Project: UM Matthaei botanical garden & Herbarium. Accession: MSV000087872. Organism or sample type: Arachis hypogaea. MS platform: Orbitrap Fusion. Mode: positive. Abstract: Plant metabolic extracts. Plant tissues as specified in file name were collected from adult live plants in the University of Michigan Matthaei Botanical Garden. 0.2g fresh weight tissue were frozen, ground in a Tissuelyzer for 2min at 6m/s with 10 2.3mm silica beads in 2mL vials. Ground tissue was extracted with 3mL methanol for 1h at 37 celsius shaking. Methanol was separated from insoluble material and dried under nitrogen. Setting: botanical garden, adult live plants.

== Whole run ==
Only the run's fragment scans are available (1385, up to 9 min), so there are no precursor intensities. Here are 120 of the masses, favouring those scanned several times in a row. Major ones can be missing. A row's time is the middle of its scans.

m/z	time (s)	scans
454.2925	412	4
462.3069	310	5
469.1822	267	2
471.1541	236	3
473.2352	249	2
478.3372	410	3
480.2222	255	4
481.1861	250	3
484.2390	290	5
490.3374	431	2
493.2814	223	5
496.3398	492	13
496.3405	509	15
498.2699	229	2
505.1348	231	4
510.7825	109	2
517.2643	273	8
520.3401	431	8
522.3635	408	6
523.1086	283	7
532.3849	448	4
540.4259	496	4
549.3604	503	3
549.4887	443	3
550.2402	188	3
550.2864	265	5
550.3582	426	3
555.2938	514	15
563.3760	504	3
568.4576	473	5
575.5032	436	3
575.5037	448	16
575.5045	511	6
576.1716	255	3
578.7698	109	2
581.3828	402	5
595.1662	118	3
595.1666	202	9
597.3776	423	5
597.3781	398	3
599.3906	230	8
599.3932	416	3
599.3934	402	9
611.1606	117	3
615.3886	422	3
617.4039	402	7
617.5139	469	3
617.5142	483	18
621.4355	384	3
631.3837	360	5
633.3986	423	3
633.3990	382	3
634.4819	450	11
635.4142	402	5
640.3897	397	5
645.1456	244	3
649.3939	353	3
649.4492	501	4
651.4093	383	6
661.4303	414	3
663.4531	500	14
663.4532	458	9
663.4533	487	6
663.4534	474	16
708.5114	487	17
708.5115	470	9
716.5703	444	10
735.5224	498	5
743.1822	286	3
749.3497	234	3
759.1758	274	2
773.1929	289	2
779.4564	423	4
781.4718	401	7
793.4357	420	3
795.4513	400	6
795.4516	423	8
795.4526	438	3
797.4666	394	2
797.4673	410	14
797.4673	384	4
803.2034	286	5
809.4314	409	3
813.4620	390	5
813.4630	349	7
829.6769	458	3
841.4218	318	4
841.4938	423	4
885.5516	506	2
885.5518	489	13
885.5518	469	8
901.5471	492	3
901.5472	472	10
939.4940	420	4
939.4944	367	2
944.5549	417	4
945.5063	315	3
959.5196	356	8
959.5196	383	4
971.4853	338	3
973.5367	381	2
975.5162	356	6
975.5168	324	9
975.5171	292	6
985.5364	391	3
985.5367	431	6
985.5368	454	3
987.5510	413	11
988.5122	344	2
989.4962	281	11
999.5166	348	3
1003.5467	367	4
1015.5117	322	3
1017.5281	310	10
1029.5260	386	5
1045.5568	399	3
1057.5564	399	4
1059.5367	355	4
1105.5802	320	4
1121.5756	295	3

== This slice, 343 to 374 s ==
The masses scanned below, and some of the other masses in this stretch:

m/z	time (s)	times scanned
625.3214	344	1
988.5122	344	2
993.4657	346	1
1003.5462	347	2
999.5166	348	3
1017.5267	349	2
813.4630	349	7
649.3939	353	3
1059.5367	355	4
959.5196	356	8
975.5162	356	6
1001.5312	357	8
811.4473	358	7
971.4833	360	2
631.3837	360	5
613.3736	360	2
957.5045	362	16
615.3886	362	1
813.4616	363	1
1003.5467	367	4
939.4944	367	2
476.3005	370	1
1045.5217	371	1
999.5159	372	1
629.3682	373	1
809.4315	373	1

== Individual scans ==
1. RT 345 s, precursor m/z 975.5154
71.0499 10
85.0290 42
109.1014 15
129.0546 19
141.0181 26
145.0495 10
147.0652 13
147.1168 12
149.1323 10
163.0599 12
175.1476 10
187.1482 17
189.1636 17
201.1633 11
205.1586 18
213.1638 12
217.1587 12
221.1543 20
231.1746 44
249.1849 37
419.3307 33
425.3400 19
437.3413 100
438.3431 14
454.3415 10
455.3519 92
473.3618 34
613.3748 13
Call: Tentatively CC1OC(OC2C(OC3C(OC4CCC5(C)C(CCC6(C)C5CC=C5C7CC(C)(CO)C(O)C(O)C7(C)CCC56C)C4(C)CO)OC(C(=O)O)C(O)C3O)OC(CO)C(O)C2O)C(O)C(O)C1O or a related isomer (C48H78O20, [M+H]+). Class: Prenol lipids.
Fragment ions: 613.3748 C36H53O8+ | 473.3618 C30H49O4+ | 455.3519 C30H47O3+ | 437.3413 C30H45O2+ | 425.3400 C29H45O2+ | 419.3307 C30H43O+ | 249.1849 C16H25O2+ | 231.1746 C16H23O+ | 221.1543 C14H21O2+ | 217.1587 C15H21O+ | 213.1638 C16H21+ | 205.1586 C14H21O+ | 201.1633 C15H21+ | 187.1482 C14H19+ | 175.1476 C13H19+ | 163.0599 C6H11O5+ | 149.1323 C11H17+ | 147.1168 C11H15+ | 147.0652 C6H11O4+ | 145.0495 C6H9O4+ | 141.0181 C6H5O4+ | 129.0546 C6H9O3+ | 109.1014 C8H13+ | 85.0290 C4H5O2+ | 71.0499 C4H7O+

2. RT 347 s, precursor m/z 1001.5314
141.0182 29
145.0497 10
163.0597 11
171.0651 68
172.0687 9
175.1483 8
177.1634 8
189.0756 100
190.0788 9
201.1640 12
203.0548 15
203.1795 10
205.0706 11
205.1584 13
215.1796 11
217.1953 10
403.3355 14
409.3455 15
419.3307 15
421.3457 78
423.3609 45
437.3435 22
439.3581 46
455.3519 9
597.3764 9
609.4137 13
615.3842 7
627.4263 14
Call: Ion C50H81O20+, likely [M+H]+ of C50H80O20; structure open.
Fragment ions: 627.4263 C38H59O7+ | 609.4137 C38H57O6+ | 455.3519 C30H47O3+ | 439.3581 C30H47O2+ | 437.3435 C30H45O2+ | 423.3609 C30H47O+ | 421.3457 C30H45O+ | 419.3307 C30H43O+ | 409.3455 C29H45O+ | 403.3355 C30H43+ | 217.1953 C16H25+ | 215.1796 C16H23+ | 205.1584 C14H21O+ | 205.0706 C8H13O6+ | 203.1795 C15H23+ | 203.0548 C8H11O6+ | 201.1640 C15H21+ | 189.0756 C8H13O5+ | 177.1634 C13H21+ | 175.1483 C13H19+ | 171.0651 C8H11O4+ | 163.0597 C6H11O5+ | 145.0497 C6H9O4+ | 141.0182 C6H5O4+

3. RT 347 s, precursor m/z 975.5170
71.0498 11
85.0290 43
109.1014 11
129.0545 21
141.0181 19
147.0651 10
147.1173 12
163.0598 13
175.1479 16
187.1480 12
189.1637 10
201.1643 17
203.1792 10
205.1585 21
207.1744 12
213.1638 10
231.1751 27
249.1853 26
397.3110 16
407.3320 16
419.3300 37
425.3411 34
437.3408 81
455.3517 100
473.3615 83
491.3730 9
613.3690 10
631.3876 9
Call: Tentatively CC1OC(OC2C(OC3C(OC4CCC5(C)C(CCC6(C)C5CC=C5C7CC(C)(CO)C(O)C(O)C7(C)CCC56C)C4(C)CO)OC(C(=O)O)C(O)C3O)OC(CO)C(O)C2O)C(O)C(O)C1O or a related isomer (C48H78O20, [M+H]+). Class: Prenol lipids.
Fragment ions: 631.3876 C36H55O9+ | 491.3730 C30H51O5+ | 473.3615 C30H49O4+ | 455.3517 C30H47O3+ | 437.3408 C30H45O2+ | 425.3411 C29H45O2+ | 419.3300 C30H43O+ | 407.3320 C29H43O+ | 397.3110 C27H41O2+ | 249.1853 C16H25O2+ | 231.1751 C16H23O+ | 213.1638 C16H21+ | 207.1744 C14H23O+ | 205.1585 C14H21O+ | 203.1792 C15H23+ | 201.1643 C15H21+ | 187.1480 C14H19+ | 175.1479 C13H19+ | 163.0598 C6H11O5+ | 147.1173 C11H15+ | 147.0651 C6H11O4+ | 141.0181 C6H5O4+ | 129.0545 C6H9O3+ | 109.1014 C8H13+ | 85.0290 C4H5O2+ | 71.0498 C4H7O+

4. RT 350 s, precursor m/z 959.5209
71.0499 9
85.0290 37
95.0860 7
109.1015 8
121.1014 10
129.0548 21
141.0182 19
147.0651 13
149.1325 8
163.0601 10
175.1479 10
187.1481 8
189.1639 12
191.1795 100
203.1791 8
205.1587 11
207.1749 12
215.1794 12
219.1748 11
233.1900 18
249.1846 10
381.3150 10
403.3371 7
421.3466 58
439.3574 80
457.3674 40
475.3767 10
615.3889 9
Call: Ion C48H79O19+, likely [M+H]+ of C48H78O19; structure open.
Chance of each structure for C48H78O19 [M+H]+: CC1OC(OC2C(OC3C(OC4CCC5(C)C(CCC6(C)C5CC=C5C7CC(C)(CO)CC(O)C7(C)CCC56C)C4(C)CO)OC(C(=O)O)C(O)C3O)OC(CO)C(O)C2O)C(O)C(O)C1O 0.20 | soyasaponin A3, CC1OC(OC2C(OC3C(OC4CCC5(C)C(CCC6(C)C5CC=C5C7CC(C)(C)C(O)C(O)C7(C)CCC56C)C4(C)CO)OC(C(=O)O)C(O)C3O)OC(CO)C(O)C2O)C(O)C(O)C1O 0.10 | something else 0.70
Fragment ions: 615.3889 C36H55O8+ | 475.3767 C30H51O4+ | 457.3674 C30H49O3+ | 439.3574 C30H47O2+ | 421.3466 C30H45O+ | 403.3371 C30H43+ | 381.3150 C27H41O+ | 249.1846 C16H25O2+ | 233.1900 C16H25O+ | 219.1748 C15H23O+ | 215.1794 C16H23+ | 207.1749 C14H23O+ | 205.1587 C14H21O+ | 203.1791 C15H23+ | 191.1795 C14H23+ | 187.1481 C14H19+ | 175.1479 C13H19+ | 163.0601 C6H11O5+ | 149.1325 C11H17+ | 147.0651 C6H11O4+ | 141.0182 C6H5O4+ | 129.0548 C6H9O3+ | 121.1014 C9H13+ | 109.1015 C8H13+ | 95.0860 C7H11+ | 85.0290 C4H5O2+ | 71.0499 C4H7O+

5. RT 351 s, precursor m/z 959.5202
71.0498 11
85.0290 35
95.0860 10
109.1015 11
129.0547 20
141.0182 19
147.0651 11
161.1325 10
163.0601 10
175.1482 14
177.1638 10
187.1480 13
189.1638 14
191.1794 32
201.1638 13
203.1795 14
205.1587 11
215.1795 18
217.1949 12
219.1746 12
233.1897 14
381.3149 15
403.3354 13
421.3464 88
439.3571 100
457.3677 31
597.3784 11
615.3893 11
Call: Ion C48H79O19+, likely [M+H]+ of C48H78O19; structure open.
Chance of each structure for C48H78O19 [M+H]+: CC1OC(OC2C(OC3C(OC4CCC5(C)C(CCC6(C)C5CC=C5C7CC(C)(CO)CC(O)C7(C)CCC56C)C4(C)CO)OC(C(=O)O)C(O)C3O)OC(CO)C(O)C2O)C(O)C(O)C1O 0.20 | soyasaponin A3, CC1OC(OC2C(OC3C(OC4CCC5(C)C(CCC6(C)C5CC=C5C7CC(C)(C)C(O)C(O)C7(C)CCC56C)C4(C)CO)OC(C(=O)O)C(O)C3O)OC(CO)C(O)C2O)C(O)C(O)C1O 0.10 | something else 0.70
Fragment ions: 615.3893 C36H55O8+ | 597.3784 C36H53O7+ | 457.3677 C30H49O3+ | 439.3571 C30H47O2+ | 421.3464 C30H45O+ | 403.3354 C30H43+ | 381.3149 C27H41O+ | 233.1897 C16H25O+ | 219.1746 C15H23O+ | 217.1949 C16H25+ | 215.1795 C16H23+ | 205.1587 C14H21O+ | 203.1795 C15H23+ | 201.1638 C15H21+ | 191.1794 C14H23+ | 187.1480 C14H19+ | 177.1638 C13H21+ | 175.1482 C13H19+ | 163.0601 C6H11O5+ | 161.1325 C12H17+ | 147.0651 C6H11O4+ | 141.0182 C6H5O4+ | 129.0547 C6H9O3+ | 109.1015 C8H13+ | 95.0860 C7H11+ | 85.0290 C4H5O2+ | 71.0498 C4H7O+

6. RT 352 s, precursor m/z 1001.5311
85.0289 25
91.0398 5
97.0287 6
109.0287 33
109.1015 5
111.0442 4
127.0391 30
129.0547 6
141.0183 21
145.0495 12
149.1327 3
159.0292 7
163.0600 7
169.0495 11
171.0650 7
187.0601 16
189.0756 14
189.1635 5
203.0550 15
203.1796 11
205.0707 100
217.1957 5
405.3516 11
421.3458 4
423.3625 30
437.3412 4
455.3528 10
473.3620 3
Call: Ion C50H81O20+, likely [M+H]+ of C50H80O20; structure open.
Fragment ions: 455.3528 C30H47O3+ | 437.3412 C30H45O2+ | 423.3625 C30H47O+ | 421.3458 C30H45O+ | 405.3516 C30H45+ | 217.1957 C16H25+ | 205.0707 C8H13O6+ | 203.1796 C15H23+ | 203.0550 C8H11O6+ | 189.0756 C8H13O5+ | 187.0601 C8H11O5+ | 171.0650 C8H11O4+ | 169.0495 C8H9O4+ | 163.0600 C6H11O5+ | 159.0292 C6H7O5+ | 145.0495 C6H9O4+ | 141.0183 C6H5O4+ | 129.0547 C6H9O3+ | 127.0391 C6H7O3+ | 109.1015 C8H13+ | 109.0287 C6H5O2+ | 97.0287 C5H5O2+ | 91.0398 C3H7O3+ | 85.0289 C4H5O2+

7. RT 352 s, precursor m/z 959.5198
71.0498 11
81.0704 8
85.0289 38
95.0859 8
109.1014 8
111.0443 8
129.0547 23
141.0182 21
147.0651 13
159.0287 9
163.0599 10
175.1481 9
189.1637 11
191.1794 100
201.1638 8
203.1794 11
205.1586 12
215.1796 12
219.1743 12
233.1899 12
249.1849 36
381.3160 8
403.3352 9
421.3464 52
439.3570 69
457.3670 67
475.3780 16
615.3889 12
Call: Ion C48H79O19+, likely [M+H]+ of C48H78O19; structure open.
Chance of each structure for C48H78O19 [M+H]+: CC1OC(OC2C(OC3C(OC4CCC5(C)C(CCC6(C)C5CC=C5C7CC(C)(CO)CC(O)C7(C)CCC56C)C4(C)CO)OC(C(=O)O)C(O)C3O)OC(CO)C(O)C2O)C(O)C(O)C1O 0.20 | soyasaponin A3, CC1OC(OC2C(OC3C(OC4CCC5(C)C(CCC6(C)C5CC=C5C7CC(C)(C)C(O)C(O)C7(C)CCC56C)C4(C)CO)OC(C(=O)O)C(O)C3O)OC(CO)C(O)C2O)C(O)C(O)C1O 0.10 | something else 0.70
Fragment ions: 615.3889 C36H55O8+ | 475.3780 C30H51O4+ | 457.3670 C30H49O3+ | 439.3570 C30H47O2+ | 421.3464 C30H45O+ | 403.3352 C30H43+ | 381.3160 C27H41O+ | 249.1849 C16H25O2+ | 233.1899 C16H25O+ | 219.1743 C15H23O+ | 215.1796 C16H23+ | 205.1586 C14H21O+ | 203.1794 C15H23+ | 201.1638 C15H21+ | 191.1794 C14H23+ | 175.1481 C13H19+ | 163.0599 C6H11O5+ | 159.0287 C6H7O5+ | 147.0651 C6H11O4+ | 141.0182 C6H5O4+ | 129.0547 C6H9O3+ | 111.0443 C6H7O2+ | 109.1014 C8H13+ | 95.0859 C7H11+ | 85.0289 C4H5O2+ | 81.0704 C6H9+ | 71.0498 C4H7O+

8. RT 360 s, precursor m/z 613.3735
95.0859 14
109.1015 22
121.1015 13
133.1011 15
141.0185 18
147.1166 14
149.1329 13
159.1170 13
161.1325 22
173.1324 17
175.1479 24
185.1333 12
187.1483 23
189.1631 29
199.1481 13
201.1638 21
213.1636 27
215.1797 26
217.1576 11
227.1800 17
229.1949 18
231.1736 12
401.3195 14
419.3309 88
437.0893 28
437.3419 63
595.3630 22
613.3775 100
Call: The ion is C36H53O8+.
Fragment ions: 613.3775 C36H53O8+ precursor | 595.3630 C36H51O7+ (H2O lost) | 437.3419 C30H45O2+ (C6H8O6 lost) | 419.3309 C30H43O+ (C6H10O7 lost) | 401.3195 C30H41+ | 231.1736 C16H23O+ | 229.1949 C17H25+ | 227.1800 C17H23+ | 215.1797 C16H23+ | 213.1636 C16H21+ | 201.1638 C15H21+ | 199.1481 C15H19+ | 187.1483 C14H19+ | 185.1333 C14H17+ | 175.1479 C13H19+ | 173.1324 C13H17+ | 161.1325 C12H17+ | 159.1170 C12H15+ | 149.1329 C11H17+ | 147.1166 C11H15+ | 141.0185 C6H5O4+ | 133.1011 C10H13+ | 121.1015 C9H13+ | 109.1015 C8H13+ | 95.0859 C7H11+

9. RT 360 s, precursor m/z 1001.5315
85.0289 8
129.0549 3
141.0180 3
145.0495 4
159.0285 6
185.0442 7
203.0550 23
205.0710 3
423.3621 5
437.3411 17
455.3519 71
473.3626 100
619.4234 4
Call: Ion C50H81O20+, likely [M+H]+ of C50H80O20; structure open.
Fragment ions: 473.3626 C30H49O4+ | 455.3519 C30H47O3+ | 437.3411 C30H45O2+ | 423.3621 C30H47O+ | 203.0550 C8H11O6+ | 185.0442 C8H9O5+ | 159.0285 C6H7O5+ | 145.0495 C6H9O4+ | 85.0289 C4H5O2+

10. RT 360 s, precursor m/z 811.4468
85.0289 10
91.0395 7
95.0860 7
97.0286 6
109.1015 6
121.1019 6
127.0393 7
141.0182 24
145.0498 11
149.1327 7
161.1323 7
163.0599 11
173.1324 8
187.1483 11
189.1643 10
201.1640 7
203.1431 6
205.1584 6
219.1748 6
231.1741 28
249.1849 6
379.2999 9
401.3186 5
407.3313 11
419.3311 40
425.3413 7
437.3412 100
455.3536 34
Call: Ion C42H67O15+, likely [M+H]+ of C42H66O15; structure open.
Chance of each structure for C42H66O15 [M+H]+: Azukisaponin III, CC1(C(=O)O)CCC2(C)CCC3(C)C(=CCC4C5(C)CCC(OC6OC(C(=O)O)C(O)C(O)C6OC6OC(CO)C(O)C(O)C6O)C(C)(CO)C5CCC43C)C2C1 0.12 | something else 0.88
Fragment ions: 455.3536 C30H47O3+ | 437.3412 C30H45O2+ | 425.3413 C29H45O2+ | 419.3311 C30H43O+ | 407.3313 C29H43O+ | 379.2999 C27H39O+ | 249.1849 C16H25O2+ | 231.1741 C16H23O+ | 219.1748 C15H23O+ | 205.1584 C14H21O+ | 203.1431 C14H19O+ | 201.1640 C15H21+ | 187.1483 C14H19+ | 173.1324 C13H17+ | 163.0599 C6H11O5+ | 161.1323 C12H17+ | 149.1327 C11H17+ | 145.0498 C6H9O4+ | 141.0182 C6H5O4+ | 127.0393 C6H7O3+ | 121.1019 C9H13+ | 109.1015 C8H13+ | 97.0286 C5H5O2+ | 95.0860 C7H11+ | 91.0395 C3H7O3+ | 85.0289 C4H5O2+

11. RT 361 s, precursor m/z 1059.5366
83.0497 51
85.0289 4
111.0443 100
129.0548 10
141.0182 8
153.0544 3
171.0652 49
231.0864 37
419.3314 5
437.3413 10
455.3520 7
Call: The ion is C52H83O22+. Class: Prenol lipids.
Fragment ions: 455.3520 C30H47O3+ | 437.3413 C30H45O2+ | 419.3314 C30H43O+ | 231.0864 C10H15O6+ | 171.0652 C8H11O4+ | 141.0182 C6H5O4+ | 129.0548 C6H9O3+ | 111.0443 C6H7O2+ | 85.0289 C4H5O2+ | 83.0497 C5H7O+

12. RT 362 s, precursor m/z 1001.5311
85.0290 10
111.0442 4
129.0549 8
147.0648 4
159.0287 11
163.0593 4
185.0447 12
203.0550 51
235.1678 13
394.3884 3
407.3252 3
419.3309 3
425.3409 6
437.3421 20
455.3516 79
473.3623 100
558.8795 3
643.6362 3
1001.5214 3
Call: Ion C50H81O20+, likely [M+H]+ of C50H80O20; structure open.
Fragment ions: 1001.5214 C50H81O20+ precursor | 473.3623 C30H49O4+ | 455.3516 C30H47O3+ | 437.3421 C30H45O2+ | 425.3409 C29H45O2+ | 203.0550 C8H11O6+ | 185.0447 C8H9O5+ | 159.0287 C6H7O5+ | 147.0648 C6H11O4+ | 129.0549 C6H9O3+ | 111.0442 C6H7O2+ | 85.0290 C4H5O2+

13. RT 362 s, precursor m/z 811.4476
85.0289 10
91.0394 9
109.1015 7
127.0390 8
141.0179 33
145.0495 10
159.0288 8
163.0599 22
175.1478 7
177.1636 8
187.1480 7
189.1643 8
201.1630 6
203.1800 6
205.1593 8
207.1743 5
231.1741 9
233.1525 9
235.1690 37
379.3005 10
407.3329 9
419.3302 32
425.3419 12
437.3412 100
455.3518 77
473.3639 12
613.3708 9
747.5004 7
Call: Ion C42H67O15+, likely [M+H]+ of C42H66O15; structure open.
Chance of each structure for C42H66O15 [M+H]+: Azukisaponin III, CC1(C(=O)O)CCC2(C)CCC3(C)C(=CCC4C5(C)CCC(OC6OC(C(=O)O)C(O)C(O)C6OC6OC(CO)C(O)C(O)C6O)C(C)(CO)C5CCC43C)C2C1 0.12 | something else 0.88
Fragment ions: 473.3639 C30H49O4+ | 455.3518 C30H47O3+ | 437.3412 C30H45O2+ | 425.3419 C29H45O2+ | 419.3302 C30H43O+ | 407.3329 C29H43O+ | 379.3005 C27H39O+ | 235.1690 C15H23O2+ | 231.1741 C16H23O+ | 207.1743 C14H23O+ | 205.1593 C14H21O+ | 203.1800 C15H23+ | 187.1480 C14H19+ | 177.1636 C13H21+ | 175.1478 C13H19+ | 163.0599 C6H11O5+ | 159.0288 C6H7O5+ | 145.0495 C6H9O4+ | 141.0179 C6H5O4+ | 127.0390 C6H7O3+ | 109.1015 C8H13+ | 91.0394 C3H7O3+ | 85.0289 C4H5O2+

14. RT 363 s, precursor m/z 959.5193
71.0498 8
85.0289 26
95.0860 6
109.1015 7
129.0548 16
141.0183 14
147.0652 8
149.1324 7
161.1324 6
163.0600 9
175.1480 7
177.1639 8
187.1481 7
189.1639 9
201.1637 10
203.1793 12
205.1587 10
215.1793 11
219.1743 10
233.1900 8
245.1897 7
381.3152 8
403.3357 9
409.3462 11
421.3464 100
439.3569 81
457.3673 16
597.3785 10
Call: Ion C48H79O19+, likely [M+H]+ of C48H78O19; structure open.
Chance of each structure for C48H78O19 [M+H]+: CC1OC(OC2C(OC3C(OC4CCC5(C)C(CCC6(C)C5CC=C5C7CC(C)(CO)CC(O)C7(C)CCC56C)C4(C)CO)OC(C(=O)O)C(O)C3O)OC(CO)C(O)C2O)C(O)C(O)C1O 0.20 | soyasaponin A3, CC1OC(OC2C(OC3C(OC4CCC5(C)C(CCC6(C)C5CC=C5C7CC(C)(C)C(O)C(O)C7(C)CCC56C)C4(C)CO)OC(C(=O)O)C(O)C3O)OC(CO)C(O)C2O)C(O)C(O)C1O 0.10 | something else 0.70
Fragment ions: 597.3785 C36H53O7+ | 457.3673 C30H49O3+ | 439.3569 C30H47O2+ | 421.3464 C30H45O+ | 409.3462 C29H45O+ | 403.3357 C30H43+ | 381.3152 C27H41O+ | 245.1897 C17H25O+ | 233.1900 C16H25O+ | 219.1743 C15H23O+ | 215.1793 C16H23+ | 205.1587 C14H21O+ | 203.1793 C15H23+ | 201.1637 C15H21+ | 187.1481 C14H19+ | 177.1639 C13H21+ | 175.1480 C13H19+ | 163.0600 C6H11O5+ | 161.1324 C12H17+ | 149.1324 C11H17+ | 147.0652 C6H11O4+ | 141.0183 C6H5O4+ | 129.0548 C6H9O3+ | 109.1015 C8H13+ | 95.0860 C7H11+ | 85.0289 C4H5O2+ | 71.0498 C4H7O+

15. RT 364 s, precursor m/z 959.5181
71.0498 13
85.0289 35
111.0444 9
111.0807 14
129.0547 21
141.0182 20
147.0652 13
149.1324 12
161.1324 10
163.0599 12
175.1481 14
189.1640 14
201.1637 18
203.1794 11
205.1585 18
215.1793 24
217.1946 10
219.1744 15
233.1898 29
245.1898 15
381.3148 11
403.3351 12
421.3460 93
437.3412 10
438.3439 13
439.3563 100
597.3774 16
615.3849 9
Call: Ion C48H79O19+, likely [M+H]+ of C48H78O19; structure open.
Chance of each structure for C48H78O19 [M+H]+: CC1OC(OC2C(OC3C(OC4CCC5(C)C(CCC6(C)C5CC=C5C7CC(C)(CO)CC(O)C7(C)CCC56C)C4(C)CO)OC(C(=O)O)C(O)C3O)OC(CO)C(O)C2O)C(O)C(O)C1O 0.20 | soyasaponin A3, CC1OC(OC2C(OC3C(OC4CCC5(C)C(CCC6(C)C5CC=C5C7CC(C)(C)C(O)C(O)C7(C)CCC56C)C4(C)CO)OC(C(=O)O)C(O)C3O)OC(CO)C(O)C2O)C(O)C(O)C1O 0.10 | something else 0.70
Fragment ions: 597.3774 C36H53O7+ | 439.3563 C30H47O2+ | 437.3412 C30H45O2+ | 421.3460 C30H45O+ | 403.3351 C30H43+ | 381.3148 C27H41O+ | 245.1898 C17H25O+ | 233.1898 C16H25O+ | 219.1744 C15H23O+ | 217.1946 C16H25+ | 215.1793 C16H23+ | 205.1585 C14H21O+ | 203.1794 C15H23+ | 201.1637 C15H21+ | 175.1481 C13H19+ | 163.0599 C6H11O5+ | 161.1324 C12H17+ | 149.1324 C11H17+ | 147.0652 C6H11O4+ | 141.0182 C6H5O4+ | 129.0547 C6H9O3+ | 111.0807 C7H11O+ | 111.0444 C6H7O2+ | 85.0289 C4H5O2+ | 71.0498 C4H7O+

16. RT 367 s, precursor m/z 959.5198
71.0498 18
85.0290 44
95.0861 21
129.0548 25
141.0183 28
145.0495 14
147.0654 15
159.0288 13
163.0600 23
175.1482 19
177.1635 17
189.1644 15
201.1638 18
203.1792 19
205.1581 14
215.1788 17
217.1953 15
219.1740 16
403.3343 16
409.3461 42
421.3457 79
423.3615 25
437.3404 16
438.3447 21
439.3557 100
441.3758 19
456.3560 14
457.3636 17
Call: Ion C48H79O19+, likely [M+H]+ of C48H78O19; structure open.
Chance of each structure for C48H78O19 [M+H]+: CC1OC(OC2C(OC3C(OC4CCC5(C)C(CCC6(C)C5CC=C5C7CC(C)(CO)CC(O)C7(C)CCC56C)C4(C)CO)OC(C(=O)O)C(O)C3O)OC(CO)C(O)C2O)C(O)C(O)C1O 0.20 | soyasaponin A3, CC1OC(OC2C(OC3C(OC4CCC5(C)C(CCC6(C)C5CC=C5C7CC(C)(C)C(O)C(O)C7(C)CCC56C)C4(C)CO)OC(C(=O)O)C(O)C3O)OC(CO)C(O)C2O)C(O)C(O)C1O 0.10 | something else 0.70
Fragment ions: 439.3557 C30H47O2+ | 437.3404 C30H45O2+ | 423.3615 C30H47O+ | 421.3457 C30H45O+ | 409.3461 C29H45O+ | 219.1740 C15H23O+ | 217.1953 C16H25+ | 215.1788 C16H23+ | 205.1581 C14H21O+ | 203.1792 C15H23+ | 201.1638 C15H21+ | 177.1635 C13H21+ | 175.1482 C13H19+ | 163.0600 C6H11O5+ | 159.0288 C6H7O5+ | 147.0654 C6H11O4+ | 145.0495 C6H9O4+ | 141.0183 C6H5O4+ | 129.0548 C6H9O3+ | 95.0861 C7H11+ | 85.0290 C4H5O2+ | 71.0498 C4H7O+

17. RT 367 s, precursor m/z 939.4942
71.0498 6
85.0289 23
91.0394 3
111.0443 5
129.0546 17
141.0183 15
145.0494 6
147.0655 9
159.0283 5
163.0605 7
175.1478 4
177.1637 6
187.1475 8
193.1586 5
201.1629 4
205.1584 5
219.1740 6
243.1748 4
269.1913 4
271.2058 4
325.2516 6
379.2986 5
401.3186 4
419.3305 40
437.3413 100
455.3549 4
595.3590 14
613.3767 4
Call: The ion is C48H75O18+.
Fragment ions: 613.3767 C36H53O8+ | 437.3413 C30H45O2+ | 419.3305 C30H43O+ | 379.2986 C27H39O+ | 325.2516 C23H33O+ | 271.2058 C19H27O+ | 269.1913 C19H25O+ | 219.1740 C15H23O+ | 205.1584 C14H21O+ | 193.1586 C13H21O+ | 187.1475 C14H19+ | 177.1637 C13H21+ | 175.1478 C13H19+ | 163.0605 C6H11O5+ | 159.0283 C6H7O5+ | 147.0655 C6H11O4+ | 145.0494 C6H9O4+ | 141.0183 C6H5O4+ | 129.0546 C6H9O3+ | 111.0443 C6H7O2+ | 85.0289 C4H5O2+ | 71.0498 C4H7O+

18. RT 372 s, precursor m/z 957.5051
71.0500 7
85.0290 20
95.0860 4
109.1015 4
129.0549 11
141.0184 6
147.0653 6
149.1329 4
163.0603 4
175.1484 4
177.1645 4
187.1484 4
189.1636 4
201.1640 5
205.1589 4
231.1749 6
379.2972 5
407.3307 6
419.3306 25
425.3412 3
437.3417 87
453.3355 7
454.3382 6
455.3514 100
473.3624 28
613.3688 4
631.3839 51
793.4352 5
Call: Ion C48H77O19+, likely [M+H]+ of C48H76O19; structure open.
Chance of each structure for C48H76O19 [M+H]+: CC1OC(OC2C(OC3C(OC4CCC5(C)C(CCC6(C)C5CC=C5C7CC(C)(C)CC(O)C7(C)CC(=O)C56C)C4(C)CO)OC(C(=O)O)C(O)C3O)OC(CO)C(O)C2O)C(O)C(O)C1O 0.07 | CC1OC(OC2C(OC3C(OC4CCC5(C)C(CCC6(C)C5C(=O)C=C5C7CC(C)(C)CC(O)C7(C)CCC56C)C4(C)CO)OC(C(=O)O)C(O)C3O)OC(CO)C(O)C2O)C(O)C(O)C1O 0.04 | something else 0.89
Fragment ions: 793.4352 C42H65O14+ (C6H12O5 lost) | 631.3839 C36H55O9+ | 473.3624 C30H49O4+ | 455.3514 C30H47O3+ | 453.3355 C30H45O3+ | 437.3417 C30H45O2+ | 419.3306 C30H43O+ | 407.3307 C29H43O+ | 231.1749 C16H23O+ | 201.1640 C15H21+ | 187.1484 C14H19+ | 163.0603 C6H11O5+ | 147.0653 C6H11O4+ | 141.0184 C6H5O4+ | 129.0549 C6H9O3+ | 95.0860 C7H11+ | 85.0290 C4H5O2+ | 71.0500 C4H7O+

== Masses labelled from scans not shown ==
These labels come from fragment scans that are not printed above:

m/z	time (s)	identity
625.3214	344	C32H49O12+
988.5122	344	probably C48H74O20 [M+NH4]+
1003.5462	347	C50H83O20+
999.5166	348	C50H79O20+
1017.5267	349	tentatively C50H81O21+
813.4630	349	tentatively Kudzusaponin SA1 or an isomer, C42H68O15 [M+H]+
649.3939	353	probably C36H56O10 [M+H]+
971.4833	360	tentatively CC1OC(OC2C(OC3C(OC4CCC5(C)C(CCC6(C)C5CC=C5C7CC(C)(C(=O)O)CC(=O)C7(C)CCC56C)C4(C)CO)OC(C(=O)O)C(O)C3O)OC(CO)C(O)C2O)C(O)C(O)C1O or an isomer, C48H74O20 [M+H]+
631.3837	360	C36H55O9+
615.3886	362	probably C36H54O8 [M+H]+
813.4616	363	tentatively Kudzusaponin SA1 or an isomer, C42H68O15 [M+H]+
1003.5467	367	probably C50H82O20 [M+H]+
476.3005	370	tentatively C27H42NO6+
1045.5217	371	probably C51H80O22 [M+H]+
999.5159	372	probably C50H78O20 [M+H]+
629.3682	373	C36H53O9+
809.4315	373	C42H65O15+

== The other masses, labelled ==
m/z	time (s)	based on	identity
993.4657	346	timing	probably [M+Na]+ of the molecule that gives 988.5122 (C48H74O20)
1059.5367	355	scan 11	C52H83O22+
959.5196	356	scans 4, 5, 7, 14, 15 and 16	probably C48H78O19 [M+H]+
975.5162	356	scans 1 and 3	tentatively CC1OC(OC2C(OC3C(OC4CCC5(C)C(CCC6(C)C5CC=C5C7CC(C)(CO)C(O)C(O)C7(C)CCC56C)C4(C)CO)OC(C(=O)O)C(O)C3O)OC(CO)C(O)C2O)C(O)C(O)C1O or an isomer, C48H78O20 [M+H]+
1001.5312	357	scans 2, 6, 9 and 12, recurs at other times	probably C50H80O20 [M+H]+ (perhaps background, or a peak's tail)
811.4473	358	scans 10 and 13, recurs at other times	probably C42H66O15 [M+H]+ (perhaps background, or a peak's tail)
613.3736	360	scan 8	C36H53O8+
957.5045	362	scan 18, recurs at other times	probably C48H76O19 [M+H]+ (perhaps background, or a peak's tail)
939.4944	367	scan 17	C48H75O18+

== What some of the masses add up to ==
- At 344 s, 2 masses probably come from one molecule, C48H74O20: 988.5122 [M+NH4]+ and 993.4657 [M+Na]+.